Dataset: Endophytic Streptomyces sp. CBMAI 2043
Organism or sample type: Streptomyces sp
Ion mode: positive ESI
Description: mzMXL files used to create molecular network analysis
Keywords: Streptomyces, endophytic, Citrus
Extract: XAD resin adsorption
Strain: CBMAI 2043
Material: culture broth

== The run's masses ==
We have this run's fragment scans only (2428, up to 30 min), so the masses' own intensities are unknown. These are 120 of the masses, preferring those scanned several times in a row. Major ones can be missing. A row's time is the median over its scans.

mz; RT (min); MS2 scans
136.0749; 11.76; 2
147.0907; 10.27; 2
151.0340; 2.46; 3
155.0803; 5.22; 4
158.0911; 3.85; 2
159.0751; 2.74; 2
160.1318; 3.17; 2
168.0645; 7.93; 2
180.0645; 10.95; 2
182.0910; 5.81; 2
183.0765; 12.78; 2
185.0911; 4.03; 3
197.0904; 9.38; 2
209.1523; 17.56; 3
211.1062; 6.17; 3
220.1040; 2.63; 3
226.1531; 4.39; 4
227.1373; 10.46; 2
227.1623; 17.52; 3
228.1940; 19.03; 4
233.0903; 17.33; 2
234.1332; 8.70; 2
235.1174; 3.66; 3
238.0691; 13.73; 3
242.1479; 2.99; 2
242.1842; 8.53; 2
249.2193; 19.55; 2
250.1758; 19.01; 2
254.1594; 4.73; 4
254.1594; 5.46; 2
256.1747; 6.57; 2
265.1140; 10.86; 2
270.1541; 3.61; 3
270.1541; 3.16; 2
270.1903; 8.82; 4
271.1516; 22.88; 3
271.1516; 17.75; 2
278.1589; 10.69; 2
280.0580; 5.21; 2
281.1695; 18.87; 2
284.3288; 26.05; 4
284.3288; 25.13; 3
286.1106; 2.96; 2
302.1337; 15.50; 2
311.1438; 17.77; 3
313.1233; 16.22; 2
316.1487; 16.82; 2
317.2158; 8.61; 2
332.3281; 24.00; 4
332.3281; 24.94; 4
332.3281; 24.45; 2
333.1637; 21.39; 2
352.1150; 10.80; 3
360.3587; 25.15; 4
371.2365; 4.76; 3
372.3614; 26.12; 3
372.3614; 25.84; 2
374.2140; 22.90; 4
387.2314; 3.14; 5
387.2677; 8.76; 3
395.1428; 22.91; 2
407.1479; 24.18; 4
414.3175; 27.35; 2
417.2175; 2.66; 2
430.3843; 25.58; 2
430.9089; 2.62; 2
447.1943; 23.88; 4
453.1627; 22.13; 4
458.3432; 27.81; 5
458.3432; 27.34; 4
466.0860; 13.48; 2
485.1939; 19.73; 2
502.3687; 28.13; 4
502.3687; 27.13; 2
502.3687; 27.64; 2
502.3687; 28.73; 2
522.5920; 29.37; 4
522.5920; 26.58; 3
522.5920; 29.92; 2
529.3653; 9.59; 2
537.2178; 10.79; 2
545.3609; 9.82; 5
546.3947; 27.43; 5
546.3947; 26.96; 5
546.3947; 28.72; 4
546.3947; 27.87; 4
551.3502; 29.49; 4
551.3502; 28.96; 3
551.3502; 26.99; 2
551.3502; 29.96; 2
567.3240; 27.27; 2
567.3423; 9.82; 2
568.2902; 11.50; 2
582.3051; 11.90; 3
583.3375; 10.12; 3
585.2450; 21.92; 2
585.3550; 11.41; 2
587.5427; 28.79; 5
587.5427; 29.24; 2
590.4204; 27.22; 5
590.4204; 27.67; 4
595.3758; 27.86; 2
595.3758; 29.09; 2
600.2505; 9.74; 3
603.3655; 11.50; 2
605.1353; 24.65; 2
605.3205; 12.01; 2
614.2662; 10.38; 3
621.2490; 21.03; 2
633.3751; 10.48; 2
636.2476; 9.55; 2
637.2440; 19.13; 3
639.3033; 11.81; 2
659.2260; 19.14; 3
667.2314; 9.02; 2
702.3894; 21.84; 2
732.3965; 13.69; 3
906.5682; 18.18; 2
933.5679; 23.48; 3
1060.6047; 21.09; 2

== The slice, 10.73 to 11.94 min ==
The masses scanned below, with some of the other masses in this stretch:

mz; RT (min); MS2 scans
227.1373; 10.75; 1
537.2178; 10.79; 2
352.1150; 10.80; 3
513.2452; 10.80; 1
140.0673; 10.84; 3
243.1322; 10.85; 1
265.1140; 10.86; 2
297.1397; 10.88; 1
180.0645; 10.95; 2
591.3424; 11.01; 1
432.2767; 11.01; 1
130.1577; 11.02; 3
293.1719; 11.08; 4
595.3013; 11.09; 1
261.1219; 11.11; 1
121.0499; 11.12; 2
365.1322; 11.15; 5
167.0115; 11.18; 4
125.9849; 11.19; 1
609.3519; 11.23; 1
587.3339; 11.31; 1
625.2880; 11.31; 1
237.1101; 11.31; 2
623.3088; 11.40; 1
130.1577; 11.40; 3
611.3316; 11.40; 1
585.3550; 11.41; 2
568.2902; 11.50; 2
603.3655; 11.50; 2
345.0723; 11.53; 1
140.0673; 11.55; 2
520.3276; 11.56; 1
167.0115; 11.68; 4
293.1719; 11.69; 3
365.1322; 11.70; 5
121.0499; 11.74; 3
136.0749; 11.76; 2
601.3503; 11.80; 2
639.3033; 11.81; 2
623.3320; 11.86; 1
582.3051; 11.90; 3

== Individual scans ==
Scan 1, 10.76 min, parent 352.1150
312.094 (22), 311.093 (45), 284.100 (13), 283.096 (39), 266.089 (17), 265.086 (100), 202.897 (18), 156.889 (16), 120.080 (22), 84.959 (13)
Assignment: C20H18NO5+; most likely C20H17NO5 as [M+H]+. No structure assigned.
Annotated peaks: 311.093 C18H15O5+ (loss of C2H3N) | 283.096 C17H15O4+ (loss of C3H3NO) | 265.086 C17H13O3+ (loss of C3H5NO2) | 120.080 C8H10N+
Candidates for C20H17NO5 [M+H]+, with the chance of each: COc1ccc(-c2c(C)oc3cc(OCC#N)ccc3c2=O)cc1OC (0.18) | CCOc1ccccc1Oc1c(C)oc2cc(OCC#N)ccc2c1=O (0.06) | COc1ccc(OC)c(-c2c(C)c3cc(OCC#N)ccc3oc2=O)c1 (0.05) | none of these (0.71)

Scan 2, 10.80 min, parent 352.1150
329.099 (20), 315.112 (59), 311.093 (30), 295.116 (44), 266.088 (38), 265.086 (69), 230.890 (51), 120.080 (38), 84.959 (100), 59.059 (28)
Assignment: Best ion formula, uncertain: C20H18NO5+. This scan alone may not settle the call. Some main peaks are unassigned, so the spectrum may be mixed.

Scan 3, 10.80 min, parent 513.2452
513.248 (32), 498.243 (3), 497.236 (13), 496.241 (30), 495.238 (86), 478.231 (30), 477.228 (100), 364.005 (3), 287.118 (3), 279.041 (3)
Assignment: Losses from the precursor: H2O to 495.238, 2 H2O to 477.228.

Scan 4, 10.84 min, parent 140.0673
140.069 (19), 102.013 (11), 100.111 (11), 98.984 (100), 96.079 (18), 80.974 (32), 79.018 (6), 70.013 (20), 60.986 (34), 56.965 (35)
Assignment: Best ion formula, uncertain: C5H11NNaO2+. This spectrum alone may not be enough to confirm it. Some main peaks are unassigned, so the spectrum may be mixed.

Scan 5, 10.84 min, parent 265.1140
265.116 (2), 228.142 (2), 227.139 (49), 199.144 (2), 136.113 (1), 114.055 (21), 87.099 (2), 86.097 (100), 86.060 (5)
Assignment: C11H18N2NaO4+; most likely C11H18N2O4 as [M+Na]+. No structure assigned. Likely class: Carboxylic acids and derivatives. Another ion of the same compound would help confirm this.
Annotated peaks: 265.116 C11H18N2NaO4+ (precursor) | 114.055 C5H8NO2+ | 86.097 C5H12N+ | 86.060 C4H8NO+

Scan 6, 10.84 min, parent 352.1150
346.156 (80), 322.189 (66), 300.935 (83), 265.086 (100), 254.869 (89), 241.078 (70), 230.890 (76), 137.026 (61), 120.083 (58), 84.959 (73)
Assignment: Best ion formula, uncertain: C20H18NO5+. Some main peaks are unassigned, so the spectrum may be mixed.

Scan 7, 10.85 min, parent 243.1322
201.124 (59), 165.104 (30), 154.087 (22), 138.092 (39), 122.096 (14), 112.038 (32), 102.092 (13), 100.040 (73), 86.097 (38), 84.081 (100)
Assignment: Elutes with scan 5, and together they fit one molecule, C11H18N2O4, as [M+Na]+ there and [M+H]+ here. So this ion is probably C11H19N2O4+.
Annotated peaks: 201.124 C9H17N2O3+ (loss of C2H2O) | 154.087 C8H12NO2+ (loss of C3H7NO2) | 138.092 C8H12NO+ | 122.096 C8H12N+ | 112.038 C5H6NO2+ | 102.092 C5H12NO+ | 100.040 C4H6NO2+ | 86.097 C5H12N+ | 84.081 C5H10N+
Candidates for C11H18N2O4 [M+H]+, with the chance of each: UNII-73HDP58ZFK, CC(=O)N(O)CCCCCN1C(=O)CCC1=O (0.15) | none of these (0.85)

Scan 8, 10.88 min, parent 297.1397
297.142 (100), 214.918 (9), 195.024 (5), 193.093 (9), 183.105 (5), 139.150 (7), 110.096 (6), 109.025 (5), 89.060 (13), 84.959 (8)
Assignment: Composition C12H22N2NaO5+; not identified further. Another ion of the same compound would help confirm this.

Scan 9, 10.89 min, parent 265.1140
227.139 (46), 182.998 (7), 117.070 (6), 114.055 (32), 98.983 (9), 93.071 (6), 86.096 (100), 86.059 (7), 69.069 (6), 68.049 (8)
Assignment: [M+Na]+ of C11H18N2O4; best candidate, uncertain: UNII-73HDP58ZFK, CC(=O)N(O)CCCCCN1C(=O)CCC1=O. Another ion of the same compound would help confirm this.
Annotated peaks: 117.070 C9H9+ | 114.055 C5H8NO2+ | 86.096 C5H12N+ | 69.069 C5H9+ | 68.049 C4H6N+

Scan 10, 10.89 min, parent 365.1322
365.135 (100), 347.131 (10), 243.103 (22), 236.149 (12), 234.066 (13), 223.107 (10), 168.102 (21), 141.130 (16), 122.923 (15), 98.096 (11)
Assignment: Best ion formula, uncertain: C20H22NaO5+. This scan alone may not settle the call.

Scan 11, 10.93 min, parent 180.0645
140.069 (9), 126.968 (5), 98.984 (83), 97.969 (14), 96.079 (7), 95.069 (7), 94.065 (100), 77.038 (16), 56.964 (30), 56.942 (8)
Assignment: C9H10NO3+; most likely C9H9NO3 as [M+H]+. No structure assigned. Some main peaks are unassigned, so the spectrum may be mixed.

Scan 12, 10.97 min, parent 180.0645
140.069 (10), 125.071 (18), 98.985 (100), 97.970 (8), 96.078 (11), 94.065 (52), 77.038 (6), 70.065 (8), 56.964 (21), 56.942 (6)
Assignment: C9H10NO3+; most likely C9H9NO3 as [M+H]+. No structure assigned. Some main peaks are unassigned, so the spectrum may be mixed.

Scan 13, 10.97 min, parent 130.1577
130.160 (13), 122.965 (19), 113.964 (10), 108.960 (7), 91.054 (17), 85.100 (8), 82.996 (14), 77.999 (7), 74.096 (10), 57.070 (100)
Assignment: Best ion formula, uncertain: C8H20N+.
Annotated peaks: 130.160 C8H20N+ (precursor) | 74.096 C4H12N+ (loss of C4H8) | 57.070 C4H9+ (loss of C4H11N)

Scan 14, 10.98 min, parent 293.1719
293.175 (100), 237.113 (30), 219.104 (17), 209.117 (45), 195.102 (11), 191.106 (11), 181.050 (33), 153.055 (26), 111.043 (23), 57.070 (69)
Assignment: Losses from the precursor: C4H8 to 237.113. Ranked ion formulas (unconfirmed): C17H25O4+ 0.74. The first would be C17H24O4 as [M+H]+. Under C17H25O4+: fragments: 237.113 C13H17O4+, 209.117 C12H17O3+, 195.102 C11H15O3+, 191.106 C12H15O2+, 181.050 C9H9O4+, 153.055 C8H9O3+, 111.043 C6H7O2+, 57.070 C4H9+.

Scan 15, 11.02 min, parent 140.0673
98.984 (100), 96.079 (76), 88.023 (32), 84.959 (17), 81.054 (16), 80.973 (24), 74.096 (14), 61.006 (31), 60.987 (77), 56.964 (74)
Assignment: Best ion formula, uncertain: C5H11NNaO2+. This spectrum alone may not be enough to confirm it. Some main peaks are unassigned, so the spectrum may be mixed.

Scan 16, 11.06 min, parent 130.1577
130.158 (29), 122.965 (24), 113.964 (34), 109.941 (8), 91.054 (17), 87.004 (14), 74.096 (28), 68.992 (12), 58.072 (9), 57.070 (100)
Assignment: Best ion formula, uncertain: C8H20N+.
Annotated peaks: 130.158 C8H20N+ (precursor) | 74.096 C4H12N+ (loss of C4H8) | 57.070 C4H9+ (loss of C4H11N)

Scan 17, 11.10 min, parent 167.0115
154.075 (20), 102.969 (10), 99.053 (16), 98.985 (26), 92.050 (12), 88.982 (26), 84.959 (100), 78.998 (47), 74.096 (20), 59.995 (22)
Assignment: Unknown.

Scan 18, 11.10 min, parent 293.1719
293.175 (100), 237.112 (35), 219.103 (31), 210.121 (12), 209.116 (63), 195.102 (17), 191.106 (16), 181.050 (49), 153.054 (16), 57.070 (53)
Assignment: Losses from the precursor: C4H8 to 237.112. By mass alone: 57.070 C4H9+.

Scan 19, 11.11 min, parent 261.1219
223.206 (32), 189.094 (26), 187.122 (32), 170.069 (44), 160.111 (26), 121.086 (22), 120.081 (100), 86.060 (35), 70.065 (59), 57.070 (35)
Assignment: Ranked ion formulas (unconfirmed): C14H17N2O3+ 0.83. The first would be C14H16N2O3 as [M+H]+. Under C14H17N2O3+: fragments: 120.081 C8H10N+, 86.060 C4H8NO+, 70.065 C4H8N+, 57.070 C4H9+.

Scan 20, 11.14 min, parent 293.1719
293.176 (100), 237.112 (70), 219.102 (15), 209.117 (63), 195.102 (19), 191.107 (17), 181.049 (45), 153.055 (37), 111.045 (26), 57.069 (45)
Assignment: Losses from the precursor: C4H8 to 237.112. By mass alone: 111.045 C6H7O2+, 57.069 C4H9+.

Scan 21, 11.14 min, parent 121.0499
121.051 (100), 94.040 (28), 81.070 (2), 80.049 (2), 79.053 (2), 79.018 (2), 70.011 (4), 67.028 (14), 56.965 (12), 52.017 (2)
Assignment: Best ion formula, uncertain: C5H5N4+. This spectrum alone may not be enough to confirm it.

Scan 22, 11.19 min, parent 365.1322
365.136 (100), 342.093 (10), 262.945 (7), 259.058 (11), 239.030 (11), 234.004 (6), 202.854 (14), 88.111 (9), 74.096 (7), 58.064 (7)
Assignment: By mass alone: 74.096 C4H12N+.

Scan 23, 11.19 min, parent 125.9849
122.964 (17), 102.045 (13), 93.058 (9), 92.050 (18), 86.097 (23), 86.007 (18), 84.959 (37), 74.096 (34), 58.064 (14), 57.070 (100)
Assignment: No annotation.

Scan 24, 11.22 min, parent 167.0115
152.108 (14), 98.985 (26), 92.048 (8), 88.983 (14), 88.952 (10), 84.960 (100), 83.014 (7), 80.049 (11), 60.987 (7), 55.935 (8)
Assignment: Unassigned.

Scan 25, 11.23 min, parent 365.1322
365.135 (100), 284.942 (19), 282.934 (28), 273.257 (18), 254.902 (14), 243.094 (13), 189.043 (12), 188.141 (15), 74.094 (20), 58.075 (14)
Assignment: Unknown.

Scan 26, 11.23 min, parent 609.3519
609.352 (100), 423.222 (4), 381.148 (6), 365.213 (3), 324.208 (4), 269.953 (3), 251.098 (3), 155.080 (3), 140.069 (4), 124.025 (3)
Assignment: Tentatively CC(=O)NCCCCCNC(=O)CCC(=O)NCCCCCN(O)C(=O)CCC(=O)NCCCCCN(O)C(C)=O or a related isomer (C27H50N6O8, [M+Na]+). Another ion of the same compound would help confirm this.
Annotated peaks: 609.352 C27H50N6NaO8+ (precursor) | 381.148 C13H22N6NaO6+ | 324.208 C20H26N3O+ | 251.098 C7H15N4O6+ | 155.080 C5H9N5O+• | 140.069 C5H11NNaO2+

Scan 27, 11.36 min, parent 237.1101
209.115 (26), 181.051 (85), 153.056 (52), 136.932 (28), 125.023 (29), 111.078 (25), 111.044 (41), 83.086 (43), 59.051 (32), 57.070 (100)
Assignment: By mass alone: 111.044 C6H7O2+, 83.086 C6H11+, 57.070 C4H9+.

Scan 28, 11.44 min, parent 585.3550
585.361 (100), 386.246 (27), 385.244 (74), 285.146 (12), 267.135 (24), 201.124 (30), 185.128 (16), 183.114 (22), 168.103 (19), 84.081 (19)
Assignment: C27H48N6O8, [M+H]+: dehydroxynocardamine or an isomer (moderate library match). O=C1CCC(=O)NCCCCCN(O)C(=O)CCC(=O)NCCCCCN(O)C(=O)CCC(=O)NCCCCCN1. Belongs to Phenylpropanoids and polyketides / Macrolactams.
Annotated peaks: 585.361 C27H49N6O8+ (precursor) | 385.244 C18H33N4O5+ | 201.124 C9H17N2O3+ | 185.128 C9H17N2O2+ | 183.114 C9H15N2O2+ | 168.103 C9H14NO2+ | 84.081 C5H10N+

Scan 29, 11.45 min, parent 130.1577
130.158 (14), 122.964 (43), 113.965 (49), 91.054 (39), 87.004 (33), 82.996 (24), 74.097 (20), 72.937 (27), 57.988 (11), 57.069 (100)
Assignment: Best ion formula, uncertain: C8H20N+. Some main peaks are unassigned, so the spectrum may be mixed.

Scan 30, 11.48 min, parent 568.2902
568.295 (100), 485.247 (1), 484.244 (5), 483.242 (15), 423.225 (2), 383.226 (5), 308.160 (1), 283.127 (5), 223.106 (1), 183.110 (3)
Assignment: No annotation.

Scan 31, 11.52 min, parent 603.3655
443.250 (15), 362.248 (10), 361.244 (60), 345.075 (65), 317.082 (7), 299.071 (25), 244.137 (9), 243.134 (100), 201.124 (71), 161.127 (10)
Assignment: Tentatively CC(=O)NCCCCCN(O)C(=O)CCC(=O)NCCCCCN(O)C(=O)CCC(=O)NCCCCCN(O)C(C)=O or a related isomer (C27H50N6O9, [M+H]+). Likely class: Fatty Acyls.
Annotated peaks: 443.250 C20H35N4O7+ | 361.244 C16H33N4O5+ | 299.071 C20H11O3+ | 201.124 C9H17N2O3+
Candidates for C27H50N6O9 [M+H]+, with the chance of each: CC(=O)NCCCCCN(O)C(=O)CCC(=O)NCCCCCN(O)C(=O)CCC(=O)NCCCCCN(O)C(C)=O (0.18) | none of these (0.82)

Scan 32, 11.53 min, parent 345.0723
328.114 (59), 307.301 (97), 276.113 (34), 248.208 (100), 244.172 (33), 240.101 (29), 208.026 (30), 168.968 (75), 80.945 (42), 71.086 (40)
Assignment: By mass alone: 71.086 C5H11+.

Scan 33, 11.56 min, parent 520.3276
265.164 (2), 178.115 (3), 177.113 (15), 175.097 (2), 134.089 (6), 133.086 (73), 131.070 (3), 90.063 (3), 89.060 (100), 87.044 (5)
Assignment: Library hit: undecaethylene glycol; C22H46O12; [M+NH4]+; O(CCOCCOCCOCCOCCO)CCOCCOCCOCCOCCOCCO. Compound class: Organic oxygen compounds / Organooxygen compounds.
Annotated peaks: 177.113 C8H17O4+ (piece *CCOCCOCCOCCO) | 175.097 C8H15O4+ | 133.086 C6H13O3+ (piece *CCOCCOCCO) | 131.070 C6H11O3+ | 89.060 C4H9O2+ (piece *CCOCCO) | 87.044 C4H7O2+

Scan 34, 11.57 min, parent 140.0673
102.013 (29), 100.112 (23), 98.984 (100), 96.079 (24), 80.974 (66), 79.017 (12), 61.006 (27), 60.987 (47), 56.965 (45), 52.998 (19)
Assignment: Best ion formula, uncertain: C5H11NNaO2+. This spectrum alone may not be enough to confirm it. Some main peaks are unassigned, so the spectrum may be mixed.

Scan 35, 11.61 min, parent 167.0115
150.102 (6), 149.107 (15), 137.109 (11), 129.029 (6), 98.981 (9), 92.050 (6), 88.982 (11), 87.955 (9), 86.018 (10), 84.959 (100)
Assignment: Unassigned.

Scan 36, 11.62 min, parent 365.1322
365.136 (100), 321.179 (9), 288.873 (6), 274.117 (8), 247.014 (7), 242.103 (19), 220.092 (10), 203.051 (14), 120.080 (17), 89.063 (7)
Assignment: By mass alone: 120.080 C8H10N+.

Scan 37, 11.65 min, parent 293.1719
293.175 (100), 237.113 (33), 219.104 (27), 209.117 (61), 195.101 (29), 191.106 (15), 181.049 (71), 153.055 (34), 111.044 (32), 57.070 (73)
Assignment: Best ion formula, uncertain: C17H25O4+. This scan alone may not settle the call.
Annotated peaks: 293.175 C17H25O4+ (precursor) | 237.113 C13H17O4+ (loss of C4H8) | 209.117 C12H17O3+ (loss of C5H8O) | 195.101 C11H15O3+ (loss of C6H10O) | 181.049 C9H9O4+ | 153.055 C8H9O3+ | 111.044 C6H7O2+ | 57.070 C4H9+

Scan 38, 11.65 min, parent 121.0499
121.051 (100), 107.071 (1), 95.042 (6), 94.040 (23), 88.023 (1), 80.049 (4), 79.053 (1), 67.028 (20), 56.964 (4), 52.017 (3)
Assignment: [M+H]+ of C5H4N4, probably Purine, c1ncc2nc[nH]c2n1.
Annotated peaks: 121.051 C5H5N4+ (precursor) | 94.040 C4H4N3+ (loss of HCN) | 67.028 C3H3N2+ (loss of C2H2N2)
Candidates for C5H4N4 [M+H]+, with the chance of each: Purine, c1ncc2nc[nH]c2n1 (0.71) | 2,4,7,8-tetrazabicyclo[4.2.1]nona-1(8),2,4,6(9)-tetraene, C1=NC=Nc2cc1[nH]n2 (0.03) | none of these (0.26)

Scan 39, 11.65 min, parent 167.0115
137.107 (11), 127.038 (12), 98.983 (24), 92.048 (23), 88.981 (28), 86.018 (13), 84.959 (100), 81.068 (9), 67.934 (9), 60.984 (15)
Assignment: No confident match or formula.

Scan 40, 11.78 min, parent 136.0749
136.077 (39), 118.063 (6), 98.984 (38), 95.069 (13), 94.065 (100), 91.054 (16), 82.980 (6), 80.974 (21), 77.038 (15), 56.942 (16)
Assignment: Composition C8H10NO+; not identified further.
Annotated peaks: 136.077 C8H10NO+ (precursor) | 94.065 C6H8N+ (loss of C2H2O) | 91.054 C7H7+ (loss of CH3NO) | 77.038 C6H5+ (loss of C2H5NO)

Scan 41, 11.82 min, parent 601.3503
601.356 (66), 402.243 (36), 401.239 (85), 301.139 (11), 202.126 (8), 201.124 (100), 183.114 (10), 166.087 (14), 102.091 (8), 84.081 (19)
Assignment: [M+H]+ of deferrioxamine E (C27H48N6O9); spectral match. O=C1CCC(=O)N(O)CCCCCNC(=O)CCC(=O)N(O)CCCCCNC(=O)CCC(=O)N(O)CCCCCN1. Compound class: Phenylpropanoids and polyketides > Macrolactams.
Annotated peaks: 601.356 C27H49N6O9+ (precursor) | 401.239 C18H33N4O6+ | 301.139 C13H21N2O6+ | 201.124 C9H17N2O3+ | 166.087 C9H12NO2+ | 102.091 C5H12NO+ | 84.081 C5H10N+

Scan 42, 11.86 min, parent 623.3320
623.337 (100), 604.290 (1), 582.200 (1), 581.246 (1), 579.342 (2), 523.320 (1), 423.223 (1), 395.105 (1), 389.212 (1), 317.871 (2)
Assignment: Appears at about the same time as scan 41, and together they fit one molecule, C27H48N6O9, as [M+H]+ there and [M+Na]+ here. That would make the ion C27H48N6NaO9+.
Annotated peaks: 623.337 C27H48N6NaO9+ (precursor) | 523.320 C23H44N6NaO6+

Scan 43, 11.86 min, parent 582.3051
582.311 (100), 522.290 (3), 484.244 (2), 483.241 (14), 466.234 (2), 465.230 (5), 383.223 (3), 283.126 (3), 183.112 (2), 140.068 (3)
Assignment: Best ion formula, uncertain: C25H45N5NaO9+.
Annotated peaks: 582.311 C25H45N5NaO9+ (precursor) | 522.290 C23H41N5NaO7+ (loss of C2H4O2) | 483.241 C20H36N4NaO8+ (loss of C5H9NO) | 465.230 C20H34N4NaO7+ | 183.112 C9H15N2O2+ | 140.068 C5H11NNaO2+

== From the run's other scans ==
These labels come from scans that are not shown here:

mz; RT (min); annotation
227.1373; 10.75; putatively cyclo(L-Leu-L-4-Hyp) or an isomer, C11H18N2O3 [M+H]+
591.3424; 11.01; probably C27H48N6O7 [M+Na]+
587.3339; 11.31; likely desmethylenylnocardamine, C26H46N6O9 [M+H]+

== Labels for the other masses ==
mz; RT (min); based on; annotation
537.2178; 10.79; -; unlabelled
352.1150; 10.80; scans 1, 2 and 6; probably C20H17NO5 [M+H]+
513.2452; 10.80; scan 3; unlabelled
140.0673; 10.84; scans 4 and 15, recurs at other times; tentatively C5H11NNaO2+ (the spectrum may be mixed) (perhaps background, or a peak's tail)
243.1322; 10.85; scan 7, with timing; probably [M+H]+ of the molecule that gives 265.1140 (tentatively UNII-73HDP58ZFK)
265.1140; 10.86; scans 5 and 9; tentatively UNII-73HDP58ZFK, C11H18N2O4 [M+Na]+
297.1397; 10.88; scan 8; probably C12H22N2NaO5+
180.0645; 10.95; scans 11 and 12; probably C9H9NO3 [M+H]+ (the spectrum may be mixed)
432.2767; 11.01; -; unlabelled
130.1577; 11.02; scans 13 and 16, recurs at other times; tentatively C8H20N+ (perhaps background, or a peak's tail)
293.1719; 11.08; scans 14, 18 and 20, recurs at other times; unlabelled (perhaps background, or a peak's tail)
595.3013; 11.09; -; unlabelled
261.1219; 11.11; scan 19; unlabelled
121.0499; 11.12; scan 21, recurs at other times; tentatively C5H5N4+ (perhaps background, or a peak's tail)
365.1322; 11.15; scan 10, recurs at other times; tentatively C20H22NaO5+ (perhaps background, or a peak's tail)
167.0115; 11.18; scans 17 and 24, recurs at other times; unlabelled (perhaps background, or a peak's tail)
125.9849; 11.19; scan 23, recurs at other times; unlabelled (perhaps background, or a peak's tail)
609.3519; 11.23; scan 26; tentatively CC(=O)NCCCCCNC(=O)CCC(=O)NCCCCCN(O)C(=O)CCC(=O)NCCCCCN(O)C(C)=O or an isomer, C27H50N6O8 [M+Na]+
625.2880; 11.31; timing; probably [M+K]+ of the molecule that gives 587.3339 (likely desmethylenylnocardamine)
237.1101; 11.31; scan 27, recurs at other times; unlabelled (perhaps background, or a peak's tail)
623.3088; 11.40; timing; probably [M+K]+ of the molecule that gives 585.3550 (tentatively dehydroxynocardamine or an isomer)
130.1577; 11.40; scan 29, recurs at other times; tentatively C8H20N+ (the spectrum may be mixed) (perhaps background, or a peak's tail)
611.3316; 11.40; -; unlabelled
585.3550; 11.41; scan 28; tentatively dehydroxynocardamine or an isomer, C27H48N6O8 [M+H]+
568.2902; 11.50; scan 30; unlabelled
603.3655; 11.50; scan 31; tentatively CC(=O)NCCCCCN(O)C(=O)CCC(=O)NCCCCCN(O)C(=O)CCC(=O)NCCCCCN(O)C(C)=O or an isomer, C27H50N6O9 [M+H]+
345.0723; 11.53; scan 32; unlabelled
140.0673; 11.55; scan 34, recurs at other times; tentatively C5H11NNaO2+ (the spectrum may be mixed) (perhaps background, or a peak's tail)
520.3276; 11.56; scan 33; putatively undecaethylene glycol, C22H46O12 [M+NH4]+, usually a lab contaminant
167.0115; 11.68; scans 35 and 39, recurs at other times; unlabelled (perhaps background, or a peak's tail)
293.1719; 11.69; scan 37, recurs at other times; tentatively C17H25O4+ (perhaps background, or a peak's tail)
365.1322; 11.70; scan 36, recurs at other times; unlabelled (perhaps background, or a peak's tail)
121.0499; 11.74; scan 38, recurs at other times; likely Purine, C5H4N4 [M+H]+ (perhaps background, or a peak's tail)
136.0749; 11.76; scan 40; C8H10NO+
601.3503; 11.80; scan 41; putatively deferrioxamine E, C27H48N6O9 [M+H]+
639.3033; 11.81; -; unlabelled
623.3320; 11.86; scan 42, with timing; probably [M+Na]+ of the molecule that gives 601.3503 (putatively deferrioxamine E)
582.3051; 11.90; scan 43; tentatively C25H45N5NaO9+

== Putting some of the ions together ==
- At 10.86 min, 2 masses probably come from one molecule, tentatively UNII-73HDP58ZFK (C11H18N2O4): 265.1140 [M+Na]+ and 243.1322 [M+H]+.
- At 11.31 min, 2 masses probably come from one molecule, likely desmethylenylnocardamine (C26H46N6O9): 587.3339 [M+H]+ and 625.2880 [M+K]+.
- At 11.41 min, 2 masses probably come from one molecule, tentatively dehydroxynocardamine or an isomer (C27H48N6O8): 585.3550 [M+H]+ and 623.3088 [M+K]+.
- At 11.80 min, 2 masses probably come from one molecule, putatively deferrioxamine E (C27H48N6O9): 601.3503 [M+H]+ and 623.3320 [M+Na]+.